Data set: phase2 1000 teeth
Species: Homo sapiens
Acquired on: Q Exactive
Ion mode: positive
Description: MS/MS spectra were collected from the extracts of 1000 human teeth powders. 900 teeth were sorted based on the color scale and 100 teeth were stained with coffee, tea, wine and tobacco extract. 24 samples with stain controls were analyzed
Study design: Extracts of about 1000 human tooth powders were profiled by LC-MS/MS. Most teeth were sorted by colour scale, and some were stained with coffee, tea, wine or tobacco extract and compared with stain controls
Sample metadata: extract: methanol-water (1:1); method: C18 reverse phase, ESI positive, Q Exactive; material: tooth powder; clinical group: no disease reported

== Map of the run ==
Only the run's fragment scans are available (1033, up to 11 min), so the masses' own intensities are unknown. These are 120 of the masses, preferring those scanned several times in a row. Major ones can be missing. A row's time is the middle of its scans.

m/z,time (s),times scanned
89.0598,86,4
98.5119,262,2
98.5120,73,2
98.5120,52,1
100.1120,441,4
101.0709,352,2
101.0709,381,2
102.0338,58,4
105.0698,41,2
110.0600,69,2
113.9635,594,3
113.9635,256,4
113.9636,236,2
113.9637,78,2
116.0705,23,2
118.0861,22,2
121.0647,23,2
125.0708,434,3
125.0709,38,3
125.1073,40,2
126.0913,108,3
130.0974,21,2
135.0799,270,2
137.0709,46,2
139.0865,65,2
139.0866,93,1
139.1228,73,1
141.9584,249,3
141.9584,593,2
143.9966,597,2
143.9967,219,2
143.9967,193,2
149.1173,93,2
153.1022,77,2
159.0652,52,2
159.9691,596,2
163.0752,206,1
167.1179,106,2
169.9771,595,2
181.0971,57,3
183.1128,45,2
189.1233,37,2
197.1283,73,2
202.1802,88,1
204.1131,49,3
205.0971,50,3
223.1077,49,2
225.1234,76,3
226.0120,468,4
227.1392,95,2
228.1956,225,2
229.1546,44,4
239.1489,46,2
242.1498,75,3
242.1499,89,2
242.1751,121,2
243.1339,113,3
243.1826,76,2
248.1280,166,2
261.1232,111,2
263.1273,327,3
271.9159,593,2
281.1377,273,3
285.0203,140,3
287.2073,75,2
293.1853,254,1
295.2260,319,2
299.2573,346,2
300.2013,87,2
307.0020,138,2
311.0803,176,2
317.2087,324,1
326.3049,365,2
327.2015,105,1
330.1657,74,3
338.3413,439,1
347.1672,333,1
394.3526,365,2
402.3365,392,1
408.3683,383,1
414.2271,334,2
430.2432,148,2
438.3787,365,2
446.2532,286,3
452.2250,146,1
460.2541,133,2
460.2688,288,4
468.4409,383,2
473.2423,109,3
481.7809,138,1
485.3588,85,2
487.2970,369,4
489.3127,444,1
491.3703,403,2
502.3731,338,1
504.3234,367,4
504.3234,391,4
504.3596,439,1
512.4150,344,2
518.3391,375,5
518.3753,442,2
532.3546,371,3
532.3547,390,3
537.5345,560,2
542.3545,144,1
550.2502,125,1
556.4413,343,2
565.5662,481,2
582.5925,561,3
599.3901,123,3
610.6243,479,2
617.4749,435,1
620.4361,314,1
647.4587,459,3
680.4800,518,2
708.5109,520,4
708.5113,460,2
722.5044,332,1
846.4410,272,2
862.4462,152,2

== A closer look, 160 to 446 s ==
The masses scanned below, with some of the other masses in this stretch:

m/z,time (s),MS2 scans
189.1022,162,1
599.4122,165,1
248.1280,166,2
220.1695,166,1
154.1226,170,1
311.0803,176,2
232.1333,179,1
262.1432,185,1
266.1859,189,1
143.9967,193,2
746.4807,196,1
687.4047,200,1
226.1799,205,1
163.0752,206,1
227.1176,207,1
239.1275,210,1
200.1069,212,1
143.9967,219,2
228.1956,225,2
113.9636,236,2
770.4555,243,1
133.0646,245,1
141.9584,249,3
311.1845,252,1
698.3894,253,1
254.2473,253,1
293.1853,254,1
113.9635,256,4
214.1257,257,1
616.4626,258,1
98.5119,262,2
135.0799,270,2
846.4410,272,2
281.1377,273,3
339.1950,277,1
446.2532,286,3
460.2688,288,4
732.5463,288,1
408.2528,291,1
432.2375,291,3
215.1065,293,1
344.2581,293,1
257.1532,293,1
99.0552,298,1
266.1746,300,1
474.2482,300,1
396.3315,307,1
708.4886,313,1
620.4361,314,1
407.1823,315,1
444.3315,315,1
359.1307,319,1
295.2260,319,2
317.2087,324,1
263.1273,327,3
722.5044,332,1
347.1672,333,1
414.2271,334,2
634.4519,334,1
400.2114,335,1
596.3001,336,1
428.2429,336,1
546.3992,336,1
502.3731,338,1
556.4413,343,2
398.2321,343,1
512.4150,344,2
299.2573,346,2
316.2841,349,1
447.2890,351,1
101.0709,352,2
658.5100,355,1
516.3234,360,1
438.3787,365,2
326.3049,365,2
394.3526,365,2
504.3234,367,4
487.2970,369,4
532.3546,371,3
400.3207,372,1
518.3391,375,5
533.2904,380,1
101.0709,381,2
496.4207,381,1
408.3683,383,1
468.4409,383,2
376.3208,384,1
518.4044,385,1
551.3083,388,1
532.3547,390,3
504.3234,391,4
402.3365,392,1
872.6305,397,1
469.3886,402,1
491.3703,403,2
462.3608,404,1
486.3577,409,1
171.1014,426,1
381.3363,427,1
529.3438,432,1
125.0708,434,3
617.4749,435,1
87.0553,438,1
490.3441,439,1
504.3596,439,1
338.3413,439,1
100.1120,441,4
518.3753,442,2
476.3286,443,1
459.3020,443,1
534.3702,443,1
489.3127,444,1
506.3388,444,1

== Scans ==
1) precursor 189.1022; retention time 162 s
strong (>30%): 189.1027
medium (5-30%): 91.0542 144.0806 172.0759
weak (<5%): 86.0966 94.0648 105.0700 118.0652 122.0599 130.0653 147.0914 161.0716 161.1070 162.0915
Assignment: The ion is C11H13N2O+.
Fragment ions:
91.0542 C7H7+ (loss of C4H6N2O)
94.0648 C6H8N+ (loss of C5H5NO)
105.0700 C8H9+ (loss of C3H4N2O)
118.0652 C8H8N+ (loss of C3H5NO)
122.0599 C7H8NO+ (loss of C4H5N)
130.0653 C9H8N+ (loss of C2H5NO)
144.0806 C10H10N+ (loss of CH3NO)
147.0914 C9H11N2+ (loss of C2H2O)
161.0716 C9H9N2O+ (loss of C2H4)
161.1070 C10H13N2+ (loss of CO)
162.0915 C10H12NO+ (loss of HCN)
172.0759 C11H10NO+ (loss of NH3)
189.1027 precursor

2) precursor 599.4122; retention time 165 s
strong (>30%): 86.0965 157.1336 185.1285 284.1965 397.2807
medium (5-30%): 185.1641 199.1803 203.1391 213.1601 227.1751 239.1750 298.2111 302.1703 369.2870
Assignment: C29H55N6O7+; most likely C29H54N6O7 as [M+H]+. No structure assigned.
Fragment ions:
86.0965 C5H12N+
157.1336 C8H17N2O+
185.1285 C9H17N2O2+
185.1641 C10H21N2O+
199.1803 C11H23N2O+
203.1391 C9H19N2O3+
213.1601 C11H21N2O2+
227.1751 C12H23N2O2+
239.1750 C13H23N2O2+
284.1965 C14H26N3O3+
302.1703 C13H24N3O5+
369.2870 C19H37N4O3+
397.2807 C20H37N4O4+

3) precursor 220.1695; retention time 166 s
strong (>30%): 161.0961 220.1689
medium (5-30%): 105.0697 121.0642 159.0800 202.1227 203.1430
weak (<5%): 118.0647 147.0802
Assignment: The ion is C14H22NO+.
Fragment ions:
105.0697 C8H9+
118.0647 C8H8N+
121.0642 C8H9O+ (loss of C6H13N)
147.0802 C10H11O+ (loss of C4H11N)
161.0961 C11H13O+ (loss of C3H9N)
203.1430 C14H19O+ (loss of NH3)
220.1689 precursor

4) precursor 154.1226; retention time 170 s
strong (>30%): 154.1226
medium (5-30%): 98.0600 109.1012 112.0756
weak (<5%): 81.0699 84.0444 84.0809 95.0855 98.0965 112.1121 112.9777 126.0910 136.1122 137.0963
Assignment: C9H16NO+; most likely C9H15NO as [M+H]+. No structure assigned.
Fragment ions:
81.0699 C6H9+ (loss of C3H7NO)
84.0444 C4H6NO+ (loss of C5H10)
84.0809 C5H10N+ (loss of C4H6O)
95.0855 C7H11+ (loss of C2H5NO)
98.0600 C5H8NO+ (loss of C4H8)
98.0965 C6H12N+ (loss of C3H4O)
109.1012 C8H13+ (loss of CH3NO)
112.0756 C6H10NO+ (loss of C3H6)
112.1121 C7H14N+ (loss of C2H2O)
126.0910 C7H12NO+ (loss of C2H4)
136.1122 C9H14N+ (loss of H2O)
137.0963 C9H13O+ (loss of NH3)
154.1226 precursor

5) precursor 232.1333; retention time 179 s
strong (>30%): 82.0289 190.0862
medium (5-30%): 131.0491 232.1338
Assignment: The ion is C14H18NO2+.
Fragment ions:
82.0289 C4H4NO+
131.0491 C9H7O+
190.0862 C11H12NO2+ (loss of C3H6)
232.1338 precursor

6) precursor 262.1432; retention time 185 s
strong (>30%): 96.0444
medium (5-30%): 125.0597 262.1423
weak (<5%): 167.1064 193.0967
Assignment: C15H20NO3+; most likely C15H19NO3 as [M+H]+. No structure assigned.
Fragment ions:
96.0444 C5H6NO+
125.0597 C7H9O2+
262.1423 precursor

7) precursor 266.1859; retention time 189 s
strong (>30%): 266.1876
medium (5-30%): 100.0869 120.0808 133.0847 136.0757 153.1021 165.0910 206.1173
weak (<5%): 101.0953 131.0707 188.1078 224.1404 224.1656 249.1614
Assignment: C14H24N3O2+; most likely C14H23N3O2 as [M+H]+. No structure assigned.
Fragment ions:
100.0869 C4H10N3+
101.0953 C6H13O+
120.0808 C8H10N+
136.0757 C8H10NO+
153.1021 C8H13N2O+
165.0910 C10H13O2+
188.1078 C12H14NO+
206.1173 C12H16NO2+ (loss of C2H8N2)
224.1404 C11H18N3O2+ (loss of C3H6)
224.1656 C13H22NO2+ (loss of CH2N2)
266.1876 precursor

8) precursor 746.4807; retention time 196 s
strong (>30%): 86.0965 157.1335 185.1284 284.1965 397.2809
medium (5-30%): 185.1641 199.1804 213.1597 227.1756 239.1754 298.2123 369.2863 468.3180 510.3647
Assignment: C38H64N7O8+; most likely C38H63N7O8 as [M+H]+. No structure assigned. Likely class: Polypeptides.
Fragment ions:
86.0965 C5H12N+
157.1335 C8H17N2O+
185.1284 C9H17N2O2+
185.1641 C10H21N2O+
199.1804 C11H23N2O+
213.1597 C11H21N2O2+
227.1756 C12H23N2O2+
239.1754 C13H23N2O2+
284.1965 C14H26N3O3+
298.2123 C15H28N3O3+
369.2863 C19H37N4O3+
468.3180 C23H42N5O5+
510.3647 C26H48N5O5+

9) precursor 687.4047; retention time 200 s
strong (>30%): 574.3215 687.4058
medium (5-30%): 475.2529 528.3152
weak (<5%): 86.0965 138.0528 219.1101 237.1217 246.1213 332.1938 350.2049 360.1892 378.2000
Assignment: C33H56N6NaO8+; most likely C33H56N6O8 as [M+Na]+. No structure assigned. Likely class: Polypeptides.
Fragment ions:
86.0965 C5H12N+
138.0528 C5H9NNaO2+
237.1217 C10H18N2NaO3+
246.1213 C11H17N3NaO2+
528.3152 C26H43N5NaO5+
687.4058 precursor

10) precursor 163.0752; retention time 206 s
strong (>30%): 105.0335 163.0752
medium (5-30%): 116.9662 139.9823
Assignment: The ion is C10H11O2+.
Candidates for C10H10O2 [M+H]+, with the chance of each:
Allyl benzoate, C=CCOC(=O)c1ccccc1 (0.48)
Benzoylacetone, CC(=O)CC(=O)c1ccccc1 (0.17)
not listed (0.35)
Fragment ions:
105.0335 C7H5O+ (loss of C3H6O)
163.0752 precursor

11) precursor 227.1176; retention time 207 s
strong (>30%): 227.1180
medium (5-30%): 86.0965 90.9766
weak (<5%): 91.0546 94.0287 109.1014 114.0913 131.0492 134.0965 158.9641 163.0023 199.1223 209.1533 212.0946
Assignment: Ion formula probably C14H15N2O+. May be an in-source fragment.

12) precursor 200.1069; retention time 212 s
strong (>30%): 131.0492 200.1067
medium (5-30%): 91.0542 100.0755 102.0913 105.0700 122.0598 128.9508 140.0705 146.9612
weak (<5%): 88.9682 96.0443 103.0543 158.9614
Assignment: The ion is C13H14NO+.
Fragment ions:
91.0542 C7H7+
96.0443 C5H6NO+
100.0755 C5H10NO+
103.0543 C8H7+ (loss of C5H7NO)
105.0700 C8H9+ (loss of C5H5NO)
122.0598 C7H8NO+ (loss of C6H6)
131.0492 C9H7O+ (loss of C4H7N)
200.1067 precursor

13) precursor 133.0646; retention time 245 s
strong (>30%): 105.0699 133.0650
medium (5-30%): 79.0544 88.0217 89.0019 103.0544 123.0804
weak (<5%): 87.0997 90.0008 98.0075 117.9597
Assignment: C9H9O+; most likely C9H10O2 as [M+H-H2O]+. No structure assigned. Likely class: Benzene and substituted derivatives. A better scan would help confirm this.
Candidates for C9H10O2 [M+H-H2O]+, with the chance of each:
3,5-dimethylbenzoic acid, Cc1cc(C)cc(C(=O)O)c1 (0.33)
4-ethylbenzoic-acid, CCc1ccc(C(=O)O)cc1 (0.10)
3,4-Dimethylbenzoic acid, Cc1ccc(C(=O)O)cc1C (0.10)
not listed (0.47)
Fragment ions:
79.0544 C6H7+ (loss of C3H2O)
103.0544 C8H7+ (loss of CH2O)
105.0699 C8H9+ (loss of CO)
133.0650 precursor

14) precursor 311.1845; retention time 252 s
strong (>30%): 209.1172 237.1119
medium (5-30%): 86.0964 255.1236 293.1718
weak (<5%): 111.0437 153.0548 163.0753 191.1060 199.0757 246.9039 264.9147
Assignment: Neutral formula C18H26NO2 ([M+Na]+); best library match pranolium, SMILES CC(C)[N+](C)(C)CC(O)COc1cccc2ccccc12. Compound class: Benzenoids / Naphthalenes.
Fragment ions:
111.0437 C6H7O2+
191.1060 C12H15O2+
209.1172 C13H16NNa+•
237.1119 C14H16NNaO+•
255.1236 C14H18NNaO2+•

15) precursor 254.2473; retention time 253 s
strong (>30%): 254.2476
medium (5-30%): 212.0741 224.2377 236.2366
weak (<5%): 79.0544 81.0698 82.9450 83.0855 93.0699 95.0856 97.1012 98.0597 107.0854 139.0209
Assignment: The ion is C16H32NO+.

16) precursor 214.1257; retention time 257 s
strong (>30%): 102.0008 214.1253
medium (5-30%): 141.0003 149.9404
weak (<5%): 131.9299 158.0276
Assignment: Octhilinone, CCCCCCCCn1sccc1=O; C11H19NOS, [M+H]+. No standard was run.
Candidates for C11H19NOS [M+H]+, with the chance of each:
Octhilinone, CCCCCCCCn1sccc1=O (0.97)
not listed (0.03)
Fragment ions:
102.0008 C3H4NOS+
214.1253 precursor

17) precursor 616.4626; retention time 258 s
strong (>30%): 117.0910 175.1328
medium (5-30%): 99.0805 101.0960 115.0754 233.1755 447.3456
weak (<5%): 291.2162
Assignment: [M+NH4]+ of C30H62O11: PPG (10), CC(O)COC(C)COC(C)COC(C)COC(C)COC(C)COC(C)COC(C)COC(C)COC(C)CO, or an isomer much like it. Likely class: Organooxygen compounds.
Candidates for C30H62O11 [M+NH4]+, with the chance of each:
PPG (10), CC(O)COC(C)COC(C)COC(C)COC(C)COC(C)COC(C)COC(C)COC(C)COC(C)CO (0.48)
CC(O)COC(C)COC(C)COC(C)COC(C)COCC(C)OCC(C)OCC(C)OCC(C)OCC(C)O (0.10)
not listed (0.42)
Fragment ions:
99.0805 C6H11O+
101.0960 C6H13O+
115.0754 C6H11O2+
117.0910 C6H13O2+
175.1328 C9H19O3+
233.1755 C12H25O4+
291.2162 C15H31O5+

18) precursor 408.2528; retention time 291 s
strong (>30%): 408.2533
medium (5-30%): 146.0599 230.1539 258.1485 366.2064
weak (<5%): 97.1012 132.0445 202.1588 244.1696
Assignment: The ion is C26H34NO3+.
Fragment ions:
97.1012 C7H13+
132.0445 C8H6NO+
146.0599 C9H8NO+
202.1588 C14H20N+
230.1539 C15H20NO+
258.1485 C16H20NO2+
366.2064 C23H28NO3+ (loss of C3H6)
408.2533 precursor

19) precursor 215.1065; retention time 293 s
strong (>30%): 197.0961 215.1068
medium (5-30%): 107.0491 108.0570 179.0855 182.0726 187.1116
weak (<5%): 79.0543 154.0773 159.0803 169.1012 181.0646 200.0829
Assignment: The ion is C14H15O2+.
Fragment ions:
79.0543 C6H7+
107.0491 C7H7O+
108.0570 C7H8O+•
169.1012 C13H13+ (loss of CH2O2)
179.0855 C14H11+ (loss of 2 H2O)
182.0726 C13H10O+•
187.1116 C13H15O+ (loss of CO)
197.0961 C14H13O+ (loss of H2O)
215.1068 precursor

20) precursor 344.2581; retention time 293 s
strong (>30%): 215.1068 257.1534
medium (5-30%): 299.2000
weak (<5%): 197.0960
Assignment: Ion formula probably C22H34NO2+.
Fragment ions:
215.1068 C14H15O2+
257.1534 C17H21O2+ (loss of C5H13N)
299.2000 C20H27O2+ (loss of C2H7N)

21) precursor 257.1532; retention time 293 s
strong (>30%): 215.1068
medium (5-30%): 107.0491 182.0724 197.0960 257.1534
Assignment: The ion is C17H21O2+. Likely class: Prenol lipids.
Fragment ions:
107.0491 C7H7O+
197.0960 C14H13O+ (loss of C3H8O)
215.1068 C14H15O2+ (loss of C3H6)
257.1534 precursor

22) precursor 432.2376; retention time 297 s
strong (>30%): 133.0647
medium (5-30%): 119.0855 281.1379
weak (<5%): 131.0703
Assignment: The ion is C24H34NO6+. Likely class: Benzene and substituted derivatives.
Fragment ions:
119.0855 C9H11+
131.0703 C6H11O3+
133.0647 C9H9O+
281.1379 C15H21O5+

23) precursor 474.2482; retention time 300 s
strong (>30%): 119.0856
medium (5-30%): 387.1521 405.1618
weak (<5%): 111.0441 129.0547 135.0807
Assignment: Best formula C25H33N5O3 as [M+Na]+; not identified further.
Fragment ions:
119.0856 C9H11+
135.0807 C9H11O+

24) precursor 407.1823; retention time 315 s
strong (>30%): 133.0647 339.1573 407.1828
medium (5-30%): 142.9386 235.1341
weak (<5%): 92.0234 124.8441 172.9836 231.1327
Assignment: Ion formula probably C23H28NaO5+. This ion alone may not settle the call.
Fragment ions:
133.0647 C9H9O+
235.1341 C14H19O3+
339.1573 C19H24NaO4+ (loss of C4H4O)
407.1828 precursor

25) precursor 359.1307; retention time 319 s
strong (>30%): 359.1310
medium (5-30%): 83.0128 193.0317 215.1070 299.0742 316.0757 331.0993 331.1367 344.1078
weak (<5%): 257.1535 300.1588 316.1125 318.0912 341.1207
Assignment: Probably not a sample metabolite as such: calcium adduct ion, CaC14H27N2O4S+.

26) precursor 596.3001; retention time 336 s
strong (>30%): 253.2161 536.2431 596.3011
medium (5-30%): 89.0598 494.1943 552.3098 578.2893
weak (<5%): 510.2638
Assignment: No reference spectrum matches. Ranked ion formulas (unconfirmed): C37H42NO6+, score 0.75; C30H47NO9P+, score 0.24. If C37H42NO6+: fragment formulas: 578.2893 C37H40NO5+, 552.3098 C36H42NO4+, 536.2431 C34H34NO5+, 494.1943 C31H28NO5+, 253.2161 C16H29O2+. Mass differences fit H2O to 578.2893, CO2 to 552.3098.

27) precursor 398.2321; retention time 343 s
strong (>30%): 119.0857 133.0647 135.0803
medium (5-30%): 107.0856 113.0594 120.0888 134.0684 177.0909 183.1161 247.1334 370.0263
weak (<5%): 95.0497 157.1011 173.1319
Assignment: C24H32NO4+; most likely C24H28O4 as [M+NH4]+. No structure assigned.
Fragment ions:
95.0497 C6H7O+
107.0856 C8H11+
113.0594 C6H9O2+
119.0857 C9H11+
133.0647 C9H9O+
135.0803 C9H11O+
157.1011 C12H13+
173.1319 C13H17+
177.0909 C11H13O2+
183.1161 C14H15+
247.1334 C15H19O3+

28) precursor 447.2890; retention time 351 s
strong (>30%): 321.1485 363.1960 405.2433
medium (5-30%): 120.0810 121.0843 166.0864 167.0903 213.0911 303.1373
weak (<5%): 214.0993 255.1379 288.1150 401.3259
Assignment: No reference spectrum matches. No formula scored well. Mass differences fit C3H6 to 405.2433. Fragments with one fitting formula: 120.0810 C8H10N+.

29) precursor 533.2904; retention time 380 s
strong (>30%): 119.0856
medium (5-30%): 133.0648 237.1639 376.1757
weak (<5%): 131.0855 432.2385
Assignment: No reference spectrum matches. Ranked ion formulas (unconfirmed): C27H42N4O5P+, score 0.08. Fragments with one fitting formula: 119.0856 C9H11+.

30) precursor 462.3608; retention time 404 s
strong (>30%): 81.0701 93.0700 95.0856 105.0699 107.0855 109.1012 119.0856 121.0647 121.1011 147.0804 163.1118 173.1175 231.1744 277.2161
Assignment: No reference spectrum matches. Ranked ion formulas (unconfirmed): C25H52NO4S+, score 0.68. Top candidate: [M+H]+ of C25H51NO4S. If C25H52NO4S+: fragments: 231.1744 C16H23O+, 173.1175 C9H17O3+, 163.1118 C11H15O+, 147.0804 C10H11O+, 121.1011 C9H13+, 121.0647 C8H9O+, 119.0856 C9H11+, 109.1012 C8H13+, 107.0855 C8H11+, 105.0699 C8H9+, 95.0856 C7H11+, 93.0700 C7H9+, 81.0701 C6H9+.

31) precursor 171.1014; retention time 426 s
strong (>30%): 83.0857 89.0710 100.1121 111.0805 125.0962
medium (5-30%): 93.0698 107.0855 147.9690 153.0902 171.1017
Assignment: C9H15O3+; most likely C9H14O3 as [M+H]+. No structure assigned.
Fragment ions:
83.0857 C6H11+ (loss of C3H4O3)
93.0698 C7H9+ (loss of C2H6O3)
107.0855 C8H11+ (loss of CH2O2 + H2O)
111.0805 C7H11O+ (loss of C2H4O2)
125.0962 C8H13O+ (loss of CH2O2)
153.0902 C9H13O2+ (loss of H2O)
171.1017 precursor

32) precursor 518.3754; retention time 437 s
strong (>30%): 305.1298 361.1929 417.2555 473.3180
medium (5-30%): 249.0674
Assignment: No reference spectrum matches. Ranked ion formulas (unconfirmed): C31H53NO3P+, score 0.23. Mass differences fit C2H7N to 473.3180.

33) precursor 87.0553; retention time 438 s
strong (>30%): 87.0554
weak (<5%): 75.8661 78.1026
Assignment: Ion formula probably C3H7N2O+. A better scan would help confirm this.

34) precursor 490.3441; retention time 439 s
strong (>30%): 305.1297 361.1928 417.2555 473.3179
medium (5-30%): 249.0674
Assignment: Ion formula probably C29H49NO3P+. Likely class: Benzene and substituted derivatives.
Fragment ions:
249.0674 C13H14O3P+
305.1297 C17H22O3P+
361.1928 C21H30O3P+
417.2555 C25H38O3P+ (loss of C4H11N)
473.3179 C29H46O3P+ (loss of NH3)

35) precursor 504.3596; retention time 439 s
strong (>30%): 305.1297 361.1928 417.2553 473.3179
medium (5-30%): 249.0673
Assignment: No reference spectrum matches. Ranked ion formulas (unconfirmed): C30H51NO3P+, score 0.23. Mass differences fit CH5N to 473.3179.

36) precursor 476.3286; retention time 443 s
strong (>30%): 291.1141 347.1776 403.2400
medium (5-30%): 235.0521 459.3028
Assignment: Tentatively bis(2,4-ditert-butylphenyl) hydrogen phosphite, CC(C)(C)c1ccc(OP(O)Oc2ccc(C(C)(C)C)cc2C(C)(C)C)c(C(C)(C)C)c1 (C28H43O3P, [M+NH4]+). Likely class: Benzene and substituted derivatives.
Candidates for C28H43O3P [M+NH4]+, with the chance of each:
bis(2,4-ditert-butylphenyl) hydrogen phosphite, CC(C)(C)c1ccc(OP(O)Oc2ccc(C(C)(C)C)cc2C(C)(C)C)c(C(C)(C)C)c1 (0.57)
not listed (0.43)
Fragment ions:
235.0521 C12H12O3P+
291.1141 C16H20O3P+
347.1776 C20H28O3P+
403.2400 C24H36O3P+ (loss of C4H11N)
459.3028 C28H44O3P+ (loss of NH3)

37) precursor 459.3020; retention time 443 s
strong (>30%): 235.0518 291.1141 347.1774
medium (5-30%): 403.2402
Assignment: Appears at about the same time as scan 36, and together they fit one molecule, C28H43O3P, as [M+NH4]+ there and [M+H]+ here. So this ion is probably C28H44O3P+.
Candidates for C28H43O3P [M+H]+, with the chance of each:
bis(2,4-ditert-butylphenyl) hydrogen phosphite, CC(C)(C)c1ccc(OP(O)Oc2ccc(C(C)(C)C)cc2C(C)(C)C)c(C(C)(C)C)c1 (0.49)
bis(3,5-ditert-butylphenyl) hydrogen phosphite, CC(C)(C)c1cc(OP(O)Oc2cc(C(C)(C)C)cc(C(C)(C)C)c2)cc(C(C)(C)C)c1 (0.03)
bis(3,4-ditert-butylphenyl) hydrogen phosphite, CC(C)(C)c1ccc(OP(O)Oc2ccc(C(C)(C)C)c(C(C)(C)C)c2)cc1C(C)(C)C (0.03)
not listed (0.45)
Fragment ions:
235.0518 C12H12O3P+
291.1141 C16H20O3P+
347.1774 C20H28O3P+
403.2402 C24H36O3P+ (loss of C4H8)

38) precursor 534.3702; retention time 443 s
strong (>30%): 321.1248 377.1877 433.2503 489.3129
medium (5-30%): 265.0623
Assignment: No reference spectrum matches. Ranked ion formulas (unconfirmed): C31H53NO4P+, score 0.37. Mass differences fit C2H7N to 489.3129.

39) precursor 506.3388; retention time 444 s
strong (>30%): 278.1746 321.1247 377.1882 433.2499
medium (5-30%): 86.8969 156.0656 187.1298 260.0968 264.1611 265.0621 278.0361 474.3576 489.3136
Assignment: Ion formula probably C29H49NO4P+. A better scan would help confirm this.
Fragment ions:
265.0621 C13H14O4P+
321.1247 C17H22O4P+
377.1882 C21H30O4P+
433.2499 C25H38O4P+ (loss of C4H11N)
489.3136 C29H46O4P+ (loss of NH3)

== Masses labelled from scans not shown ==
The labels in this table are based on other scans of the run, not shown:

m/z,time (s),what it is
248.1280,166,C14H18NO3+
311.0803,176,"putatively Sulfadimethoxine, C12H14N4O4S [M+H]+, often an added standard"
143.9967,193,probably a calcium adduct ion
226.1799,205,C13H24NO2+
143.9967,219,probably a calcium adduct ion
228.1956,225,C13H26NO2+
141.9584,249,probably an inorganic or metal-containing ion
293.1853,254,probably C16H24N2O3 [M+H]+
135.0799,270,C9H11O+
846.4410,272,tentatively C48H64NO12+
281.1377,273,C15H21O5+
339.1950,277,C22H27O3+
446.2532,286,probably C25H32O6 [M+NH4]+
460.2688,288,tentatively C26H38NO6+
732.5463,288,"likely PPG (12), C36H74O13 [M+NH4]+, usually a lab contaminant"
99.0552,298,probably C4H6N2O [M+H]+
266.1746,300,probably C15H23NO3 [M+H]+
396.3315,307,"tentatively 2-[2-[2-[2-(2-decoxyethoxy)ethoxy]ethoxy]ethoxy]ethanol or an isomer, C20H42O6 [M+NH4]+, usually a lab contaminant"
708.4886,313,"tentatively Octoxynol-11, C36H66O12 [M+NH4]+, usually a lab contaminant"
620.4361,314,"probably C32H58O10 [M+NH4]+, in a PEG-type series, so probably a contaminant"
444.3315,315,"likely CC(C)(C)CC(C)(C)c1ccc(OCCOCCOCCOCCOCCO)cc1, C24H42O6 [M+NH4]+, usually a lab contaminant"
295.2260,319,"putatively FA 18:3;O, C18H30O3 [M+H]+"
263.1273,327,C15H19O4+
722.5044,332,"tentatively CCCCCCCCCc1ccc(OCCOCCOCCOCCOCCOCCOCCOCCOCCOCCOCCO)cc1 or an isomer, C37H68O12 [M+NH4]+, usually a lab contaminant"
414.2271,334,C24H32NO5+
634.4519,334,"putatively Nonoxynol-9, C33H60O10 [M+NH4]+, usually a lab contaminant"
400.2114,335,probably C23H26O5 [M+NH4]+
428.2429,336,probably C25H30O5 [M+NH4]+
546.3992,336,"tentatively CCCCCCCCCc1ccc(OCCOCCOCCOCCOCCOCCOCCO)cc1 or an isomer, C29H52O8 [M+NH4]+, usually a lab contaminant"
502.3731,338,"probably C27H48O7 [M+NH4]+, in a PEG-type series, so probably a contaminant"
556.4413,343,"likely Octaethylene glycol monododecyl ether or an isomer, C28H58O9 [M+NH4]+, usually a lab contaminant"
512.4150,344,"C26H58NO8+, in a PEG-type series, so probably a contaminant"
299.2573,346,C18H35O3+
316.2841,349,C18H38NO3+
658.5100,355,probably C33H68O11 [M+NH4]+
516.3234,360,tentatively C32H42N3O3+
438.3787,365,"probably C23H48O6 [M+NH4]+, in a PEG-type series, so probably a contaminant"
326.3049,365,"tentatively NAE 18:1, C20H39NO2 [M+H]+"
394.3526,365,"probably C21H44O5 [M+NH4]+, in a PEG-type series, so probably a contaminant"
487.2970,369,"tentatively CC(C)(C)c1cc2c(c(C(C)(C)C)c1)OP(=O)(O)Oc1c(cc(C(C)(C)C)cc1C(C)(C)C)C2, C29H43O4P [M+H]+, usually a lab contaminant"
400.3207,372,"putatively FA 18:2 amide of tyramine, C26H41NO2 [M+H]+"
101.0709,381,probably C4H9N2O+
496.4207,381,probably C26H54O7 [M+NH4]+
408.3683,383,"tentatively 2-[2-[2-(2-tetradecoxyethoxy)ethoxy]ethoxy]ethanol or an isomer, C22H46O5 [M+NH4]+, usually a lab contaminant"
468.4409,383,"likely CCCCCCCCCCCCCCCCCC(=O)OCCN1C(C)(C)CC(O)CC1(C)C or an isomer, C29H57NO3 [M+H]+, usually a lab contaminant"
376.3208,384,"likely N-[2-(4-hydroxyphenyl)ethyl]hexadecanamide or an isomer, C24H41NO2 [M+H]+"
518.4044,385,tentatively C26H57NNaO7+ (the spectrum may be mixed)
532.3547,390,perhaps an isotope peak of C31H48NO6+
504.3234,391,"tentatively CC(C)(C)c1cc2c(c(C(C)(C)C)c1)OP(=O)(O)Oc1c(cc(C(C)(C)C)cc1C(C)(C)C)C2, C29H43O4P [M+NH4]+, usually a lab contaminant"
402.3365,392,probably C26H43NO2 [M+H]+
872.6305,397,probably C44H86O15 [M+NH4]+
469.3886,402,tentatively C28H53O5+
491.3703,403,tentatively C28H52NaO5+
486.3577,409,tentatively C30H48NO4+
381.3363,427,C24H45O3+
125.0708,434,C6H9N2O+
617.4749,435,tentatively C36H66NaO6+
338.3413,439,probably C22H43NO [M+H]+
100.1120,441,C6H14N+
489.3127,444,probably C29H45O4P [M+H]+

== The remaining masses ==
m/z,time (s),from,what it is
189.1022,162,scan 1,C11H13N2O+
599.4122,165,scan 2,probably C29H54N6O7 [M+H]+
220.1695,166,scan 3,C14H22NO+
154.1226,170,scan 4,probably C9H15NO [M+H]+
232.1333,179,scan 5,C14H18NO2+
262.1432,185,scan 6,probably C15H19NO3 [M+H]+
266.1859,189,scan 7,probably C14H23N3O2 [M+H]+
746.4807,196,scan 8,probably C38H63N7O8 [M+H]+
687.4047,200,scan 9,probably C33H56N6O8 [M+Na]+
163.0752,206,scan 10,C10H11O2+
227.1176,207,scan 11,tentatively C14H15N2O+
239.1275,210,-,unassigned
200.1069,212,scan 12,C13H14NO+
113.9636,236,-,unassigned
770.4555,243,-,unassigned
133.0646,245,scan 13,probably C9H10O2 [M+H-H2O]+
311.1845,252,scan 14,"putatively pranolium, C18H26NO2 [M+Na]+"
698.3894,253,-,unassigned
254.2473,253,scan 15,probably C16H32NO+
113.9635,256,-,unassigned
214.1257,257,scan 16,"Octhilinone, C11H19NOS [M+H]+, usually a lab contaminant"
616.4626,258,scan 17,"PPG (10) or an isomer, C30H62O11 [M+NH4]+, usually a lab contaminant"
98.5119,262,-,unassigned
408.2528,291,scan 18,C26H34NO3+
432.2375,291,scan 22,C24H34NO6+
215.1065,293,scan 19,C14H15O2+
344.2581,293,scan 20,tentatively C22H34NO2+
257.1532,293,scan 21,C17H21O2+
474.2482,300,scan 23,probably C25H33N5O3 [M+Na]+
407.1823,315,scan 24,tentatively C23H28NaO5+
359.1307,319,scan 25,probably a calcium adduct ion
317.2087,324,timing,probably [M+Na]+ of the molecule that gives 295.2260 (putatively FA 18:3;O)
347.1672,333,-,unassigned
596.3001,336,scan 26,unassigned
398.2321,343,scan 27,probably C24H28O4 [M+NH4]+
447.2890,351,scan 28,unassigned
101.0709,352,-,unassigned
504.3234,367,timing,"probably [M+NH4]+ of the molecule that gives 487.2970 (C29H43O4P), usually a lab contaminant"
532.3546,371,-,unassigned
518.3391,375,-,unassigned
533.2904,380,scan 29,unassigned
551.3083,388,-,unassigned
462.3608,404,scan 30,unassigned
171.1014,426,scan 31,probably C9H14O3 [M+H]+
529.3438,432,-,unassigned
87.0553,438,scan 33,tentatively C3H7N2O+
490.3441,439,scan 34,tentatively C29H49NO3P+
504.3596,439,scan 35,unassigned
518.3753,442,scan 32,unassigned
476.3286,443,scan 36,"tentatively bis(2,4-ditert-butylphenyl) hydrogen phosphite, C28H43O3P [M+NH4]+, usually a lab contaminant"
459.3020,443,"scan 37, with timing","probably [M+H]+ of the molecule that gives 476.3286 (C28H43O3P), usually a lab contaminant"
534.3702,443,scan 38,unassigned
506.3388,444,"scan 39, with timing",probably [M+NH4]+ of the molecule that gives 489.3127 (C29H45O4P)

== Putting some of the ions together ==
- At 319 s, 2 masses probably come from one molecule, putatively FA 18:3;O (C18H30O3): 295.2260 [M+H]+ and 317.2087 [M+Na]+.
- At 369 s, 2 masses probably come from one molecule, tentatively CC(C)(C)c1cc2c(c(C(C)(C)C)c1)OP(=O)(O)Oc1c(cc(C(C)(C)C)cc1C(C)(C)C)C2 (C29H43O4P), usually a lab contaminant: 487.2970 [M+H]+ and 504.3234 [M+NH4]+.
- At 443 s, 2 masses probably come from one molecule, tentatively bis(2,4-ditert-butylphenyl) hydrogen phosphite (C28H43O3P), usually a lab contaminant: 476.3286 [M+NH4]+ and 459.3020 [M+H]+.
- At 444 s, 2 masses probably come from one molecule, C29H45O4P: 489.3127 [M+H]+ and 506.3388 [M+NH4]+.